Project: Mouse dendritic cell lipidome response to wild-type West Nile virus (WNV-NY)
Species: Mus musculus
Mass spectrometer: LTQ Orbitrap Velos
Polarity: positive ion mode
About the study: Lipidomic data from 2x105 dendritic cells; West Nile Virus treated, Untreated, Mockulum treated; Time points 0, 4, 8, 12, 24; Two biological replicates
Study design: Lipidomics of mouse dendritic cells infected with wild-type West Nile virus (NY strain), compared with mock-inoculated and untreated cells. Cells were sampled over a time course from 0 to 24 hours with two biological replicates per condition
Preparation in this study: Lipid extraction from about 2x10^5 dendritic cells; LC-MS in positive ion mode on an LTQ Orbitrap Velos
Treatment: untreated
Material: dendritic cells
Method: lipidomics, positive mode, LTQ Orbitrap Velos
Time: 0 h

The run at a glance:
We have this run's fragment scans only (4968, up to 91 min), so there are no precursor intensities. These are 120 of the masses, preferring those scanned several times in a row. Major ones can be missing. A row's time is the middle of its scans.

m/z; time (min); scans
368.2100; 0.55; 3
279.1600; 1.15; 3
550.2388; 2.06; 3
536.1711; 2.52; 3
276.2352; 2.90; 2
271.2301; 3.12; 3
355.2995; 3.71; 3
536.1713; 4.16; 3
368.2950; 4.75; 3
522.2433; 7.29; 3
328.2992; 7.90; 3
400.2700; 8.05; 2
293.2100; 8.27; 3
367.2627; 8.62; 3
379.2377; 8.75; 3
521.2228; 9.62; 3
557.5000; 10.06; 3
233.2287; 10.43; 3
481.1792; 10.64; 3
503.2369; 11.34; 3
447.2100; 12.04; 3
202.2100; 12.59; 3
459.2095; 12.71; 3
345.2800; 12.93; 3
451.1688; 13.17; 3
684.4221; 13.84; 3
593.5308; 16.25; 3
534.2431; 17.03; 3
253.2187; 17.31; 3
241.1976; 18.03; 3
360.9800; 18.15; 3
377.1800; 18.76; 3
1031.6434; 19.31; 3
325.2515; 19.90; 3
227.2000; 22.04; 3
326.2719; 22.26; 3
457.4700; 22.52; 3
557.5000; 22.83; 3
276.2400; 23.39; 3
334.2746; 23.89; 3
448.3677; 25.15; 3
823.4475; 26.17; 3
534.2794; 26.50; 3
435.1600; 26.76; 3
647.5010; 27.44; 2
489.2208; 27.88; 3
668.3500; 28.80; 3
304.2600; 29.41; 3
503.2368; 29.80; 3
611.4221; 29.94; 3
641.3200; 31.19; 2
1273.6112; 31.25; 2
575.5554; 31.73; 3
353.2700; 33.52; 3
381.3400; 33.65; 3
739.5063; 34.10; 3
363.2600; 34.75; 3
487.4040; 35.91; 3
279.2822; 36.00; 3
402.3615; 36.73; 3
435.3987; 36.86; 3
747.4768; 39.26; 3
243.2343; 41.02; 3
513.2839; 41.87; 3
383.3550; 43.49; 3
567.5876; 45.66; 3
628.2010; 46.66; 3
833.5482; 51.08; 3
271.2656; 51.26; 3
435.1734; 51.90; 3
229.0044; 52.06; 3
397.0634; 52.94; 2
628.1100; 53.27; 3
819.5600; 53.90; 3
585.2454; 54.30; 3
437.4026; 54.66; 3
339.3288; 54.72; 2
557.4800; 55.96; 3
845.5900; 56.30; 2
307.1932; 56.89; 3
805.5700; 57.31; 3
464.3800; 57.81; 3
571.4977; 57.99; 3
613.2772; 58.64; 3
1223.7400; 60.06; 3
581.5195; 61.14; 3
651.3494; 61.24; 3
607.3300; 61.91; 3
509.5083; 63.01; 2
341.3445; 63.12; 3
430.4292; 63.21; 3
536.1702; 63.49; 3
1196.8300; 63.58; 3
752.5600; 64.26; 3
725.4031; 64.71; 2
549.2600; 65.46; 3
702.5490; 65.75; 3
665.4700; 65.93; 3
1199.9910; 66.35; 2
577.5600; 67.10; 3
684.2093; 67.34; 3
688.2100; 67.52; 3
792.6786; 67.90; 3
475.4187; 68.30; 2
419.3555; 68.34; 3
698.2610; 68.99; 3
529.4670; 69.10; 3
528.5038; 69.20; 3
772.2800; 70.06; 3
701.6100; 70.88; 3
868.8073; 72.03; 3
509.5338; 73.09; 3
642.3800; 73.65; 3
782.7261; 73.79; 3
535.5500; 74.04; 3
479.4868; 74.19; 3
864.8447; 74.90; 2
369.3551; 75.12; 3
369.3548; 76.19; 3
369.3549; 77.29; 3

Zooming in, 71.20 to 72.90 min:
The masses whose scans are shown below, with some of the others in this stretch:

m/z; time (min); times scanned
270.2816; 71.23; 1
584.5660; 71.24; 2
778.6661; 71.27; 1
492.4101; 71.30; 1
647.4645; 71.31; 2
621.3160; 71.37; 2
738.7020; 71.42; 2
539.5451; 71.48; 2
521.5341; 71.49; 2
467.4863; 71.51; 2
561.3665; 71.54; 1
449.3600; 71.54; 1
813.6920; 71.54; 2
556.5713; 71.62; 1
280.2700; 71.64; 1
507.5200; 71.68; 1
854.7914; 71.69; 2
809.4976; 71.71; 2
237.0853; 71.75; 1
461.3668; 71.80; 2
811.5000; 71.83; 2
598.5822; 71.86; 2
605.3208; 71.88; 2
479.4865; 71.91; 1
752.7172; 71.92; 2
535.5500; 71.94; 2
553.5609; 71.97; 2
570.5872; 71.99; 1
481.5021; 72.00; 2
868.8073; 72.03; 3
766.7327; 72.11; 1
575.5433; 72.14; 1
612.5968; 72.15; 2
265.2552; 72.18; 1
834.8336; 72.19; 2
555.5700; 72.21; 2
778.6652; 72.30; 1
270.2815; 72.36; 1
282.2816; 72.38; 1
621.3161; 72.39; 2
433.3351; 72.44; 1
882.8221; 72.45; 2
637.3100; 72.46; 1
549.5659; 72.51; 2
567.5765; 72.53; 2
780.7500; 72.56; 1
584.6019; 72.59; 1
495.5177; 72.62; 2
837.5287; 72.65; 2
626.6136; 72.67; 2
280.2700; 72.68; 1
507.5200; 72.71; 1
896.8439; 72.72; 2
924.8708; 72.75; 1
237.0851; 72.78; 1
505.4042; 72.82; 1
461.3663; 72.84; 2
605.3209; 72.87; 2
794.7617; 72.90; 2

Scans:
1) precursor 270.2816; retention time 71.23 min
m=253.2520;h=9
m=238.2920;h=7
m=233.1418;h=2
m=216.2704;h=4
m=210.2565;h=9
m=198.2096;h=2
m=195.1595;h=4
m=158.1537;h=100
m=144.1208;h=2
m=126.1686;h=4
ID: Tentative composition C17H36NO+.

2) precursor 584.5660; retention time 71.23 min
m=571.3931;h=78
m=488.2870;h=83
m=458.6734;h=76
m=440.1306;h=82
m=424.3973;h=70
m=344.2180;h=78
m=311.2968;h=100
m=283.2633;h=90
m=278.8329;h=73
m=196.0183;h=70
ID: Tentative composition C36H74NO4+.

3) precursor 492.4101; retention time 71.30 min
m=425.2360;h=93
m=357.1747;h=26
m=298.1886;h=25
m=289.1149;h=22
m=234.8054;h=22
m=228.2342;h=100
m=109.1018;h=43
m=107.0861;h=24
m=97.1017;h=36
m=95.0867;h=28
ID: By mass alone: 109.1018 C8H13+, 107.0861 C8H11+, 97.1017 C7H13+, 95.0867 C7H11+.

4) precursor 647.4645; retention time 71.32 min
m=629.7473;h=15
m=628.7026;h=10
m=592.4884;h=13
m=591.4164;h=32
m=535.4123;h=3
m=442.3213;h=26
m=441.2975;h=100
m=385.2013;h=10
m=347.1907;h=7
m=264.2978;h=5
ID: Tentative composition C42H64O3P+.

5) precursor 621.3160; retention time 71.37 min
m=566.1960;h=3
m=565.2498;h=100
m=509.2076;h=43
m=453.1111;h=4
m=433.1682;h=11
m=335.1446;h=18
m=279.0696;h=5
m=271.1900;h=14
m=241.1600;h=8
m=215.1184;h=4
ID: The ion is C33H51O7P2+. A better scan would help confirm this.

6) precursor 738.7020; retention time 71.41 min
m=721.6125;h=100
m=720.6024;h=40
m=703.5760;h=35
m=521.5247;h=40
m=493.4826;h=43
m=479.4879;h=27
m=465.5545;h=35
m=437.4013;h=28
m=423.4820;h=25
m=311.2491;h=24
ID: Tentative composition C46H92NO5+. A better scan would help confirm this. Some main peaks are unassigned, so the spectrum may be mixed.

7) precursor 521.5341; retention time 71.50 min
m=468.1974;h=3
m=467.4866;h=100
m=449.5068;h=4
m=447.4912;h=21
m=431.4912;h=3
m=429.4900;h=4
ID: Reads as inorganic or metal-containing ion. A better scan would help confirm this. Estimated probability 0.78.

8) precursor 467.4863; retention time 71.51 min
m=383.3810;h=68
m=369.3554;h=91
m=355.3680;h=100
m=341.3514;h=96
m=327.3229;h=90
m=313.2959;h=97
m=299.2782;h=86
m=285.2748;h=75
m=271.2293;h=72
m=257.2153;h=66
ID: Tentative composition C31H63O2+. A better scan would help confirm this. Some main peaks are unassigned, so the spectrum may be mixed.

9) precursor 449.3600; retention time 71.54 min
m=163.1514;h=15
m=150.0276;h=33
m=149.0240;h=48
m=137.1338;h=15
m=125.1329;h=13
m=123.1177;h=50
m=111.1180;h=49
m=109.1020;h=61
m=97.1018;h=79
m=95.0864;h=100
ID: By mass alone: 137.1338 C10H17+, 125.1329 C9H17+, 123.1177 C9H15+, 111.1180 C8H15+, 109.1020 C8H13+, 97.1018 C7H13+, 95.0864 C7H11+.

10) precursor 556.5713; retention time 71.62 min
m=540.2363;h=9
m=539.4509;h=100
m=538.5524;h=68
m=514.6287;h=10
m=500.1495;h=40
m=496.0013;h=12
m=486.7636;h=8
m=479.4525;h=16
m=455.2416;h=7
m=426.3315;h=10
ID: Tentative composition C35H74NO3+.

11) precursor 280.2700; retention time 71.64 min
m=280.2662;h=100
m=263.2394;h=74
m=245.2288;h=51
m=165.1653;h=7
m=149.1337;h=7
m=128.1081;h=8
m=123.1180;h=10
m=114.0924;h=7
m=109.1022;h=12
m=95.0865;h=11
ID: No confident match or formula.

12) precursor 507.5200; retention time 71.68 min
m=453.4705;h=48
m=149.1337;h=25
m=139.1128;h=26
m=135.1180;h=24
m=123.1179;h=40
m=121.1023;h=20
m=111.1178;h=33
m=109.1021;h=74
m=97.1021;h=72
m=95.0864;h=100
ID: Tentative composition C34H67O2+. Estimated probability 0.78.
Peak formulas, by exact mass:
  95.0864 = C7H11+
  97.1021 = C7H13+
  109.1021 = C8H13+
  111.1178 = C8H15+
  121.1023 = C9H13+
  123.1179 = C9H15+
  135.1180 = C10H15+
  139.1128 = C9H15O+
  149.1337 = C11H17+
  453.4705 = C30H61O2+ (loss of C4H6)

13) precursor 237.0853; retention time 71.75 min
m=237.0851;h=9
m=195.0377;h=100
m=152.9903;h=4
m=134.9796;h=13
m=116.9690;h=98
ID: Probably not a sample metabolite as such: calcium adduct ion, CaC8H21O3S+. Estimated probability 0.93.

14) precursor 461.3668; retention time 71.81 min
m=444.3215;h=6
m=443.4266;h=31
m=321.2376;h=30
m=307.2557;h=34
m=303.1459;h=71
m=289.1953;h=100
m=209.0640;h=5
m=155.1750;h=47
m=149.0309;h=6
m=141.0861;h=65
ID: Tentative composition C29H49O4+. A better scan would help confirm this. Some main peaks are unassigned, so the spectrum may be mixed.

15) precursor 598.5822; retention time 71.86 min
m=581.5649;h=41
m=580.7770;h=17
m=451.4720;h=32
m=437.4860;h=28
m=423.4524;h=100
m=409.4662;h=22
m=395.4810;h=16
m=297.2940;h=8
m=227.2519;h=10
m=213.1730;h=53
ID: Tentative composition C37H76NO4+.

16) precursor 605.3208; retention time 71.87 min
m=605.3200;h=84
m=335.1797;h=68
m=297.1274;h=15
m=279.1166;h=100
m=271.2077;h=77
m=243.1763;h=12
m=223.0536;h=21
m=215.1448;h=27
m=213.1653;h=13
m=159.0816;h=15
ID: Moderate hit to Bis (2,4-di-tert-butylphenyl) pentaerythritol diphosphite, CC(C)(C)c1ccc(OP2OCC3(CO2)COP(Oc2ccc(C(C)(C)C)cc2C(C)(C)C)OC3)c(C(C)(C)C)c1; C33H50O6P2 as [M+H]+. The formula is firmer than the structure.
Peak formulas, by exact mass:
  159.0816 = C11H11O+
  213.1653 = C16H21+
  215.1448 = C15H19O+
  223.0536 = C11H12O3P+
  243.1763 = C17H23O+
  271.2077 = C19H27O+
  279.1166 = C15H20O3P+
  335.1797 = C19H28O3P+
  605.3200 = precursor

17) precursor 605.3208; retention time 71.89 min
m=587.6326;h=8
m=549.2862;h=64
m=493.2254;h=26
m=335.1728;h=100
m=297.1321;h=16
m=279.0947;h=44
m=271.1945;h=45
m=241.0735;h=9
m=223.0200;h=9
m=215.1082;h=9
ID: The ion is C33H51O6P2+. A better scan would help confirm this.

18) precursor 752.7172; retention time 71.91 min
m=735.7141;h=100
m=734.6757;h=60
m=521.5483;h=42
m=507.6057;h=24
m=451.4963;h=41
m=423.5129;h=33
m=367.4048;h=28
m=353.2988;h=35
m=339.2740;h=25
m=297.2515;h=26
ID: Tentative composition C47H94NO5+.

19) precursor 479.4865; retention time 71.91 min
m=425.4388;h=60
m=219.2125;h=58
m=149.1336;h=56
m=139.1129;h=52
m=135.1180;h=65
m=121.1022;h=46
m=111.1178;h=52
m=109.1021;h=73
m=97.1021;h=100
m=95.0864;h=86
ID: [M+H]+ of C32H62O2; a weak lead is [(Z)-tetradec-5-enyl] octadecanoate, CCCCCCCCC=CCCCCOC(=O)CCCCCCCCCCCCCCCCC or something close to it. Estimated probability 0.50.
Peak formulas, by exact mass:
  95.0864 = C7H11+
  97.1021 = C7H13+
  109.1021 = C8H13+
  111.1178 = C8H15+
  121.1022 = C9H13+
  135.1180 = C10H15+
  139.1129 = C9H15O+
  149.1336 = C11H17+
  219.2125 = C16H27+
  425.4388 = C28H57O2+ (loss of C4H6)

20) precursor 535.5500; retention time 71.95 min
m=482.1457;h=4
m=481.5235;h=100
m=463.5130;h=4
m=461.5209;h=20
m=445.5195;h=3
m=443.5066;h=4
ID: Reads as inorganic or metal-containing ion. A better scan would help confirm this. Estimated probability 0.78.

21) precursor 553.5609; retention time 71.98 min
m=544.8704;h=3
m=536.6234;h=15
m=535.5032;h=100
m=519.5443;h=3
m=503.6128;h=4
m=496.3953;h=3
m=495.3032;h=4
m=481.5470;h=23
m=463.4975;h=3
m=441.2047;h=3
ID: Tentative composition C36H73O3+. This ion alone may not settle the call. Some main peaks are unassigned, so the spectrum may be mixed.

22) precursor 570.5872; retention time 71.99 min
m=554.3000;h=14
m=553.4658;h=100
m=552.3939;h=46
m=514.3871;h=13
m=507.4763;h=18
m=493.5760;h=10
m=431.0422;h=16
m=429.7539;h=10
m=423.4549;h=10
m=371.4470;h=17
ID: Tentative composition C36H76NO3+. A better scan would help confirm this.

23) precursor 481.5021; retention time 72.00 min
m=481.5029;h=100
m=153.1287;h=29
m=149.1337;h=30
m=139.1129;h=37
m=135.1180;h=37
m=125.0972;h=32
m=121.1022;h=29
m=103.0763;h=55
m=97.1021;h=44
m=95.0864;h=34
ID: [M+H]+ of C32H64O2; a weak lead is Methyl hentriacontanoate, CCCCCCCCCCCCCCCCCCCCCCCCCCCCCCC(=O)OC or something close to it. Estimated probability 0.51.
Peak formulas, by exact mass:
  95.0864 = C7H11+
  97.1021 = C7H13+
  103.0763 = C5H11O2+
  121.1022 = C9H13+
  125.0972 = C8H13O+
  135.1180 = C10H15+
  139.1129 = C9H15O+
  149.1337 = C11H17+
  153.1287 = C10H17O+
  481.5029 = precursor
Candidates for C32H64O2 [M+H]+, with the chance of each:
  Methyl hentriacontanoate, CCCCCCCCCCCCCCCCCCCCCCCCCCCCCCC(=O)OC 0.21
  ethyl triacontanoate, CCCCCCCCCCCCCCCCCCCCCCCCCCCCCC(=O)OCC 0.05
  hexyl hexacosanoate, CCCCCCCCCCCCCCCCCCCCCCCCCC(=O)OCCCCCC 0.04
  none of these 0.70

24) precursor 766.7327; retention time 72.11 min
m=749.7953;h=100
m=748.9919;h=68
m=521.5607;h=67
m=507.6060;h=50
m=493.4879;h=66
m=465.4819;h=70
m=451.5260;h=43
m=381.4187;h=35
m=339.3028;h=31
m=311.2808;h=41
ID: Tentative composition C48H96NO5+. A better scan would help confirm this.

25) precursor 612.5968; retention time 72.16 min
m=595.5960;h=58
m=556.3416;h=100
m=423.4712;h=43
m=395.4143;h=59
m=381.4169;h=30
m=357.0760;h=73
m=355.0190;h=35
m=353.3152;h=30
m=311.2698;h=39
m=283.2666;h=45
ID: Tentative composition C38H78NO4+. Some main peaks are unassigned, so the spectrum may be mixed.

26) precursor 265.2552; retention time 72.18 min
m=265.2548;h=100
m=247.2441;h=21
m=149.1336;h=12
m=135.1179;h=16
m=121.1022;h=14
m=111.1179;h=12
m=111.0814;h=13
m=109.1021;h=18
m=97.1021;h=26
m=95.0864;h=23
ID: The ion is C18H33O+. Estimated probability 1.00.
Peak formulas, by exact mass:
  95.0864 = C7H11+
  97.1021 = C7H13+
  109.1021 = C8H13+
  111.0814 = C7H11O+
  111.1179 = C8H15+
  121.1022 = C9H13+
  135.1179 = C10H15+
  149.1336 = C11H17+
  247.2441 = C18H31+ (loss of H2O)
  265.2548 = precursor

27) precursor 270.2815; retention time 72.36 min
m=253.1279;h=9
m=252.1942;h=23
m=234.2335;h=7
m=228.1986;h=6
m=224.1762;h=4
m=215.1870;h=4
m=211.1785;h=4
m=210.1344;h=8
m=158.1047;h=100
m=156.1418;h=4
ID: Tentative composition C17H36NO+. Some main peaks are unassigned, so the spectrum may be mixed.

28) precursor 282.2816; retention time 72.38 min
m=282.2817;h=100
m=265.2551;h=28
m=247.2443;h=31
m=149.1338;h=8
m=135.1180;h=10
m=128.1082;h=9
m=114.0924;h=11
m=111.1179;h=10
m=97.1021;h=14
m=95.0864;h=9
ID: A weak lead: FA 18:1 amide, C18H35NO, [M+H]+. Estimated probability 0.53.
Peak formulas, by exact mass:
  95.0864 = C7H11+
  97.1021 = C7H13+
  111.1179 = C8H15+
  114.0924 = C6H12NO+
  128.1082 = C7H14NO+
  135.1180 = C10H15+
  149.1338 = C11H17+
  247.2443 = C18H31+ (loss of H2O + NH3)
  265.2551 = C18H33O+ (loss of NH3)
  282.2817 = precursor

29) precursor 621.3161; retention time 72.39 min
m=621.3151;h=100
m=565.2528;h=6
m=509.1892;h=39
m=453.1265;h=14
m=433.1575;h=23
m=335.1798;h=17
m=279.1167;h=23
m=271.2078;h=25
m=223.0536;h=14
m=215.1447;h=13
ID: Likely formula C33H50O7P2 ([M+H]+, ion C33H51O7P2+). Estimated probability 0.96.
Peak formulas, by exact mass:
  215.1447 = C15H19O+
  223.0536 = C11H12O3P+
  271.2078 = C19H27O+
  279.1167 = C15H20O3P+
  335.1798 = C19H28O3P+
  433.1575 = C19H31O7P2+
  453.1265 = C21H27O7P2+
  509.1892 = C25H35O7P2+
  565.2528 = C29H43O7P2+ (loss of C4H8)
  621.3151 = precursor

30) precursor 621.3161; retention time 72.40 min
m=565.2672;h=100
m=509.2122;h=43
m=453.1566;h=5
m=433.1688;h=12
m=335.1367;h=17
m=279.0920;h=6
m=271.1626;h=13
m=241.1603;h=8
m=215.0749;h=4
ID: The ion is C33H51O7P2+. A better scan would help confirm this.

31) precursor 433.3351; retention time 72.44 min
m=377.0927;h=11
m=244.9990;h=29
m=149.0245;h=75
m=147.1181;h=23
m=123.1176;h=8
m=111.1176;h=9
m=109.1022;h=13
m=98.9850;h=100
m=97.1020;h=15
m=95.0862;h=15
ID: By mass alone: 147.1181 C11H15+, 123.1176 C9H15+, 111.1176 C8H15+, 109.1022 C8H13+, 97.1020 C7H13+, 95.0862 C7H11+.

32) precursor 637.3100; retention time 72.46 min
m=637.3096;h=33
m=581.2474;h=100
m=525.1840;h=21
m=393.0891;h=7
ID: Neutral losses: C4H8 to 581.2474. Formula candidates: C33H49O10S+ 0.60. Top candidate: [M+H]+ of C33H48O10S. If C33H49O10S+: peaks explained: 581.2474 C29H41O10S+, 525.1840 C25H33O10S+, 393.0891 C15H21O10S+.

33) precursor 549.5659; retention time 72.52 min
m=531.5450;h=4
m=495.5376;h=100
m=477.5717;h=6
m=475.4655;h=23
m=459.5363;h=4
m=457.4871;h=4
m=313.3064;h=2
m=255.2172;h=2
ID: Reads as inorganic or metal-containing ion. A better scan would help confirm this. Estimated probability 0.77.

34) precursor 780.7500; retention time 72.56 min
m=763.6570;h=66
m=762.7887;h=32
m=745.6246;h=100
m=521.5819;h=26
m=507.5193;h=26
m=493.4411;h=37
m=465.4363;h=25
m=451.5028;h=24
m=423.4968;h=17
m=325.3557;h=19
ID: Tentative composition C49H98NO5+. Some main peaks are unassigned, so the spectrum may be mixed.

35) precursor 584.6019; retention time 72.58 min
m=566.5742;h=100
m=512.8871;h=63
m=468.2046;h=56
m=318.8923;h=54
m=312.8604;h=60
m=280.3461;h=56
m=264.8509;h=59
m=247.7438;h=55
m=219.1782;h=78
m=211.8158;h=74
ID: Reads as inorganic or metal-containing ion. Estimated probability 0.65.

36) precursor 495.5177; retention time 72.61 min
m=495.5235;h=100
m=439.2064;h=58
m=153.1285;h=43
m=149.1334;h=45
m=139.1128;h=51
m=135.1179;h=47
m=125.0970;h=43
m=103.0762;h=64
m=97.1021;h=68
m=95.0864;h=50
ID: Tentative composition C33H67O2+. Estimated probability 0.59.
Peak formulas, by exact mass:
  95.0864 = C7H11+
  97.1021 = C7H13+
  103.0762 = C5H11O2+
  125.0970 = C8H13O+
  135.1179 = C10H15+
  139.1128 = C9H15O+
  149.1334 = C11H17+
  153.1285 = C10H17O+
  495.5235 = precursor

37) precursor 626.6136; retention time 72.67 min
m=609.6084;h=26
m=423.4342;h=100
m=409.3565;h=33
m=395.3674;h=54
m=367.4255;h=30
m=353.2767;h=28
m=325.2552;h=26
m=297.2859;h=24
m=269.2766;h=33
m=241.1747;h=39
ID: Reads as inorganic or metal-containing ion. A better scan would help confirm this. Estimated probability 0.78.

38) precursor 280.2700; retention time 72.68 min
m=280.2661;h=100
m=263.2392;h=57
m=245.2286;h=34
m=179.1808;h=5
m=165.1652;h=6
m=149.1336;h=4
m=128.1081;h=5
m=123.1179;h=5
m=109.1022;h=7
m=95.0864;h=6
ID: Not annotated.

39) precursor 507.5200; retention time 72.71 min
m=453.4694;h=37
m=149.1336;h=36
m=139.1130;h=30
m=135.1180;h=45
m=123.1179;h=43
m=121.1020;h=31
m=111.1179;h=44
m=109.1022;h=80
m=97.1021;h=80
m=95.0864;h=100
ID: Tentative composition C34H67O2+. Estimated probability 0.78.
Peak formulas, by exact mass:
  95.0864 = C7H11+
  97.1021 = C7H13+
  109.1022 = C8H13+
  111.1179 = C8H15+
  121.1020 = C9H13+
  123.1179 = C9H15+
  135.1180 = C10H15+
  139.1130 = C9H15O+
  149.1336 = C11H17+
  453.4694 = C30H61O2+ (loss of C4H6)

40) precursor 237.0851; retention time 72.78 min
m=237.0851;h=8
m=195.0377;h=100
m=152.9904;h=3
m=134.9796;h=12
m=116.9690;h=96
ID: Probably not a sample metabolite as such: calcium adduct ion, CaC8H21O3S+. Estimated probability 0.93.

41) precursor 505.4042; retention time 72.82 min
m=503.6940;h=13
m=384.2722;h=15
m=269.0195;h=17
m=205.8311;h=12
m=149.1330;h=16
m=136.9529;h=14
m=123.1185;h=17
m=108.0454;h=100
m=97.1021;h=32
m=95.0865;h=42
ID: By mass alone: 123.1185 C9H15+, 108.0454 C6H6NO+, 97.1021 C7H13+, 95.0865 C7H11+. Formula candidates: C30H53N2O4+ 0.33.

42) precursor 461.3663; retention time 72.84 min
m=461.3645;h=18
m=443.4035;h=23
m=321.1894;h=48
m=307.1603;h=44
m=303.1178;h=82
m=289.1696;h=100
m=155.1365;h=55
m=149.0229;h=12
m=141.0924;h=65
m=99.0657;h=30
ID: Tentative composition C29H49O4+. A better scan would help confirm this. Some main peaks are unassigned, so the spectrum may be mixed.

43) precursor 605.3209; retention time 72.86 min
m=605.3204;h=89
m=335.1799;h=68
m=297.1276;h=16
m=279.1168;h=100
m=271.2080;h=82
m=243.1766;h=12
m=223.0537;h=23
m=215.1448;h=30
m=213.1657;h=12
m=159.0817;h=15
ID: Formula C33H50O6P2, ion [M+H]+. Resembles Bis (2,4-di-tert-butylphenyl) pentaerythritol diphosphite (CC(C)(C)c1ccc(OP2OCC3(CO2)COP(Oc2ccc(C(C)(C)C)cc2C(C)(C)C)OC3)c(C(C)(C)C)c1) but not peak for peak; possibly an isomer.
Peak formulas, by exact mass:
  159.0817 = C11H11O+
  213.1657 = C16H21+
  215.1448 = C15H19O+
  223.0537 = C11H12O3P+
  243.1766 = C17H23O+
  271.2080 = C19H27O+
  279.1168 = C15H20O3P+
  335.1799 = C19H28O3P+
  605.3204 = precursor

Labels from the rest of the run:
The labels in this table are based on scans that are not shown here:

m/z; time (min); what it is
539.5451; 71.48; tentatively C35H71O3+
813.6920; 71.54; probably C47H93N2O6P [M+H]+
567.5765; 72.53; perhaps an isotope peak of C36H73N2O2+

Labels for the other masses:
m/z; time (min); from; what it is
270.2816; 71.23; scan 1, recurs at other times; tentatively C17H36NO+ (perhaps background, or a peak's tail)
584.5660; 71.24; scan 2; tentatively C36H74NO4+
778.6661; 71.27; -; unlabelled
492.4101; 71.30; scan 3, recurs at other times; unlabelled (perhaps background, or a peak's tail)
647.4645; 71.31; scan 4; tentatively C42H64O3P+
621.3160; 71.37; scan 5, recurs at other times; probably C33H51O7P2+ (perhaps background, or a peak's tail)
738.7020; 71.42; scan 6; tentatively C46H92NO5+ (the spectrum may be mixed)
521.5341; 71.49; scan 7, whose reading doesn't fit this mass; unlabelled
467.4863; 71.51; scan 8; tentatively C31H63O2+ (the spectrum may be mixed)
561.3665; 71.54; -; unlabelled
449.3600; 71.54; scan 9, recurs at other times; unlabelled (perhaps background, or a peak's tail)
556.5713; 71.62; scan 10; tentatively C35H74NO3+
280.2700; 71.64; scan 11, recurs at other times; unlabelled (perhaps background, or a peak's tail)
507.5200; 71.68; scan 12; tentatively C34H67O2+
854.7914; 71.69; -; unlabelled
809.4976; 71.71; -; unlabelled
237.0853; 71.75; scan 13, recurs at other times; probably a calcium adduct ion (perhaps background, or a peak's tail)
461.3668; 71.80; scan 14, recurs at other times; tentatively C29H49O4+ (the spectrum may be mixed) (perhaps background, or a peak's tail)
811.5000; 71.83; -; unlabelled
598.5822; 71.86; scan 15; tentatively C37H76NO4+
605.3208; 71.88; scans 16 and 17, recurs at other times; tentatively Bis (2,4-di-tert-butylphenyl) pentaerythritol diphosphite or an isomer, C33H50O6P2 [M+H]+, usually a lab contaminant (perhaps background, or a peak's tail)
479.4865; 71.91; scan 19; tentatively [(Z)-tetradec-5-enyl] octadecanoate or an isomer, C32H62O2 [M+H]+
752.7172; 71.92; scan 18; tentatively C47H94NO5+
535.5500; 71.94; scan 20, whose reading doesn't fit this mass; unlabelled
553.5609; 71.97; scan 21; tentatively C36H73O3+ (the spectrum may be mixed)
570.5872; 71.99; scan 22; tentatively C36H76NO3+
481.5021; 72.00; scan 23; tentatively Methyl hentriacontanoate or an isomer, C32H64O2 [M+H]+
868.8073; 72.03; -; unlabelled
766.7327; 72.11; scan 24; tentatively C48H96NO5+
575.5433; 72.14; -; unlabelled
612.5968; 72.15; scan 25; tentatively C38H78NO4+ (the spectrum may be mixed)
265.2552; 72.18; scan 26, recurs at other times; C18H33O+ (perhaps background, or a peak's tail)
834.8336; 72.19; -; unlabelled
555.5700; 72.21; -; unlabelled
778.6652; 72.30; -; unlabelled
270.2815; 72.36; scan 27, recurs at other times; tentatively C17H36NO+ (the spectrum may be mixed) (perhaps background, or a peak's tail)
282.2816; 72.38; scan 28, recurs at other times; tentatively FA 18:1 amide, C18H35NO [M+H]+, usually a lab contaminant (perhaps background, or a peak's tail)
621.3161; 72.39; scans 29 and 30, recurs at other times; probably C33H50O7P2 [M+H]+ (perhaps background, or a peak's tail)
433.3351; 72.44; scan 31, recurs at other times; unlabelled (perhaps background, or a peak's tail)
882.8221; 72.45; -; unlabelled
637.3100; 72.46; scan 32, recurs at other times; unlabelled (perhaps background, or a peak's tail)
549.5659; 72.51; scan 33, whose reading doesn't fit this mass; unlabelled
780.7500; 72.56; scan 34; tentatively C49H98NO5+ (the spectrum may be mixed)
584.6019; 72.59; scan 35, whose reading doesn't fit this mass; unlabelled
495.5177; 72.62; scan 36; tentatively C33H67O2+
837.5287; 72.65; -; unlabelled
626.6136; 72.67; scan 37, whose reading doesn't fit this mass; unlabelled
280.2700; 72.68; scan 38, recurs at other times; unlabelled (perhaps background, or a peak's tail)
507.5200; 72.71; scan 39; tentatively C34H67O2+
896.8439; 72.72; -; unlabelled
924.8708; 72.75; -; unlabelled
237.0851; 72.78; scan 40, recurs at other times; probably a calcium adduct ion (perhaps background, or a peak's tail)
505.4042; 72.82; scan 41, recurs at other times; unlabelled (perhaps background, or a peak's tail)
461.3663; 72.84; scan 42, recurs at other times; tentatively C29H49O4+ (the spectrum may be mixed) (perhaps background, or a peak's tail)
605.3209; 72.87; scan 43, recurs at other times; tentatively Bis (2,4-di-tert-butylphenyl) pentaerythritol diphosphite or an isomer, C33H50O6P2 [M+H]+, usually a lab contaminant (perhaps background, or a peak's tail)
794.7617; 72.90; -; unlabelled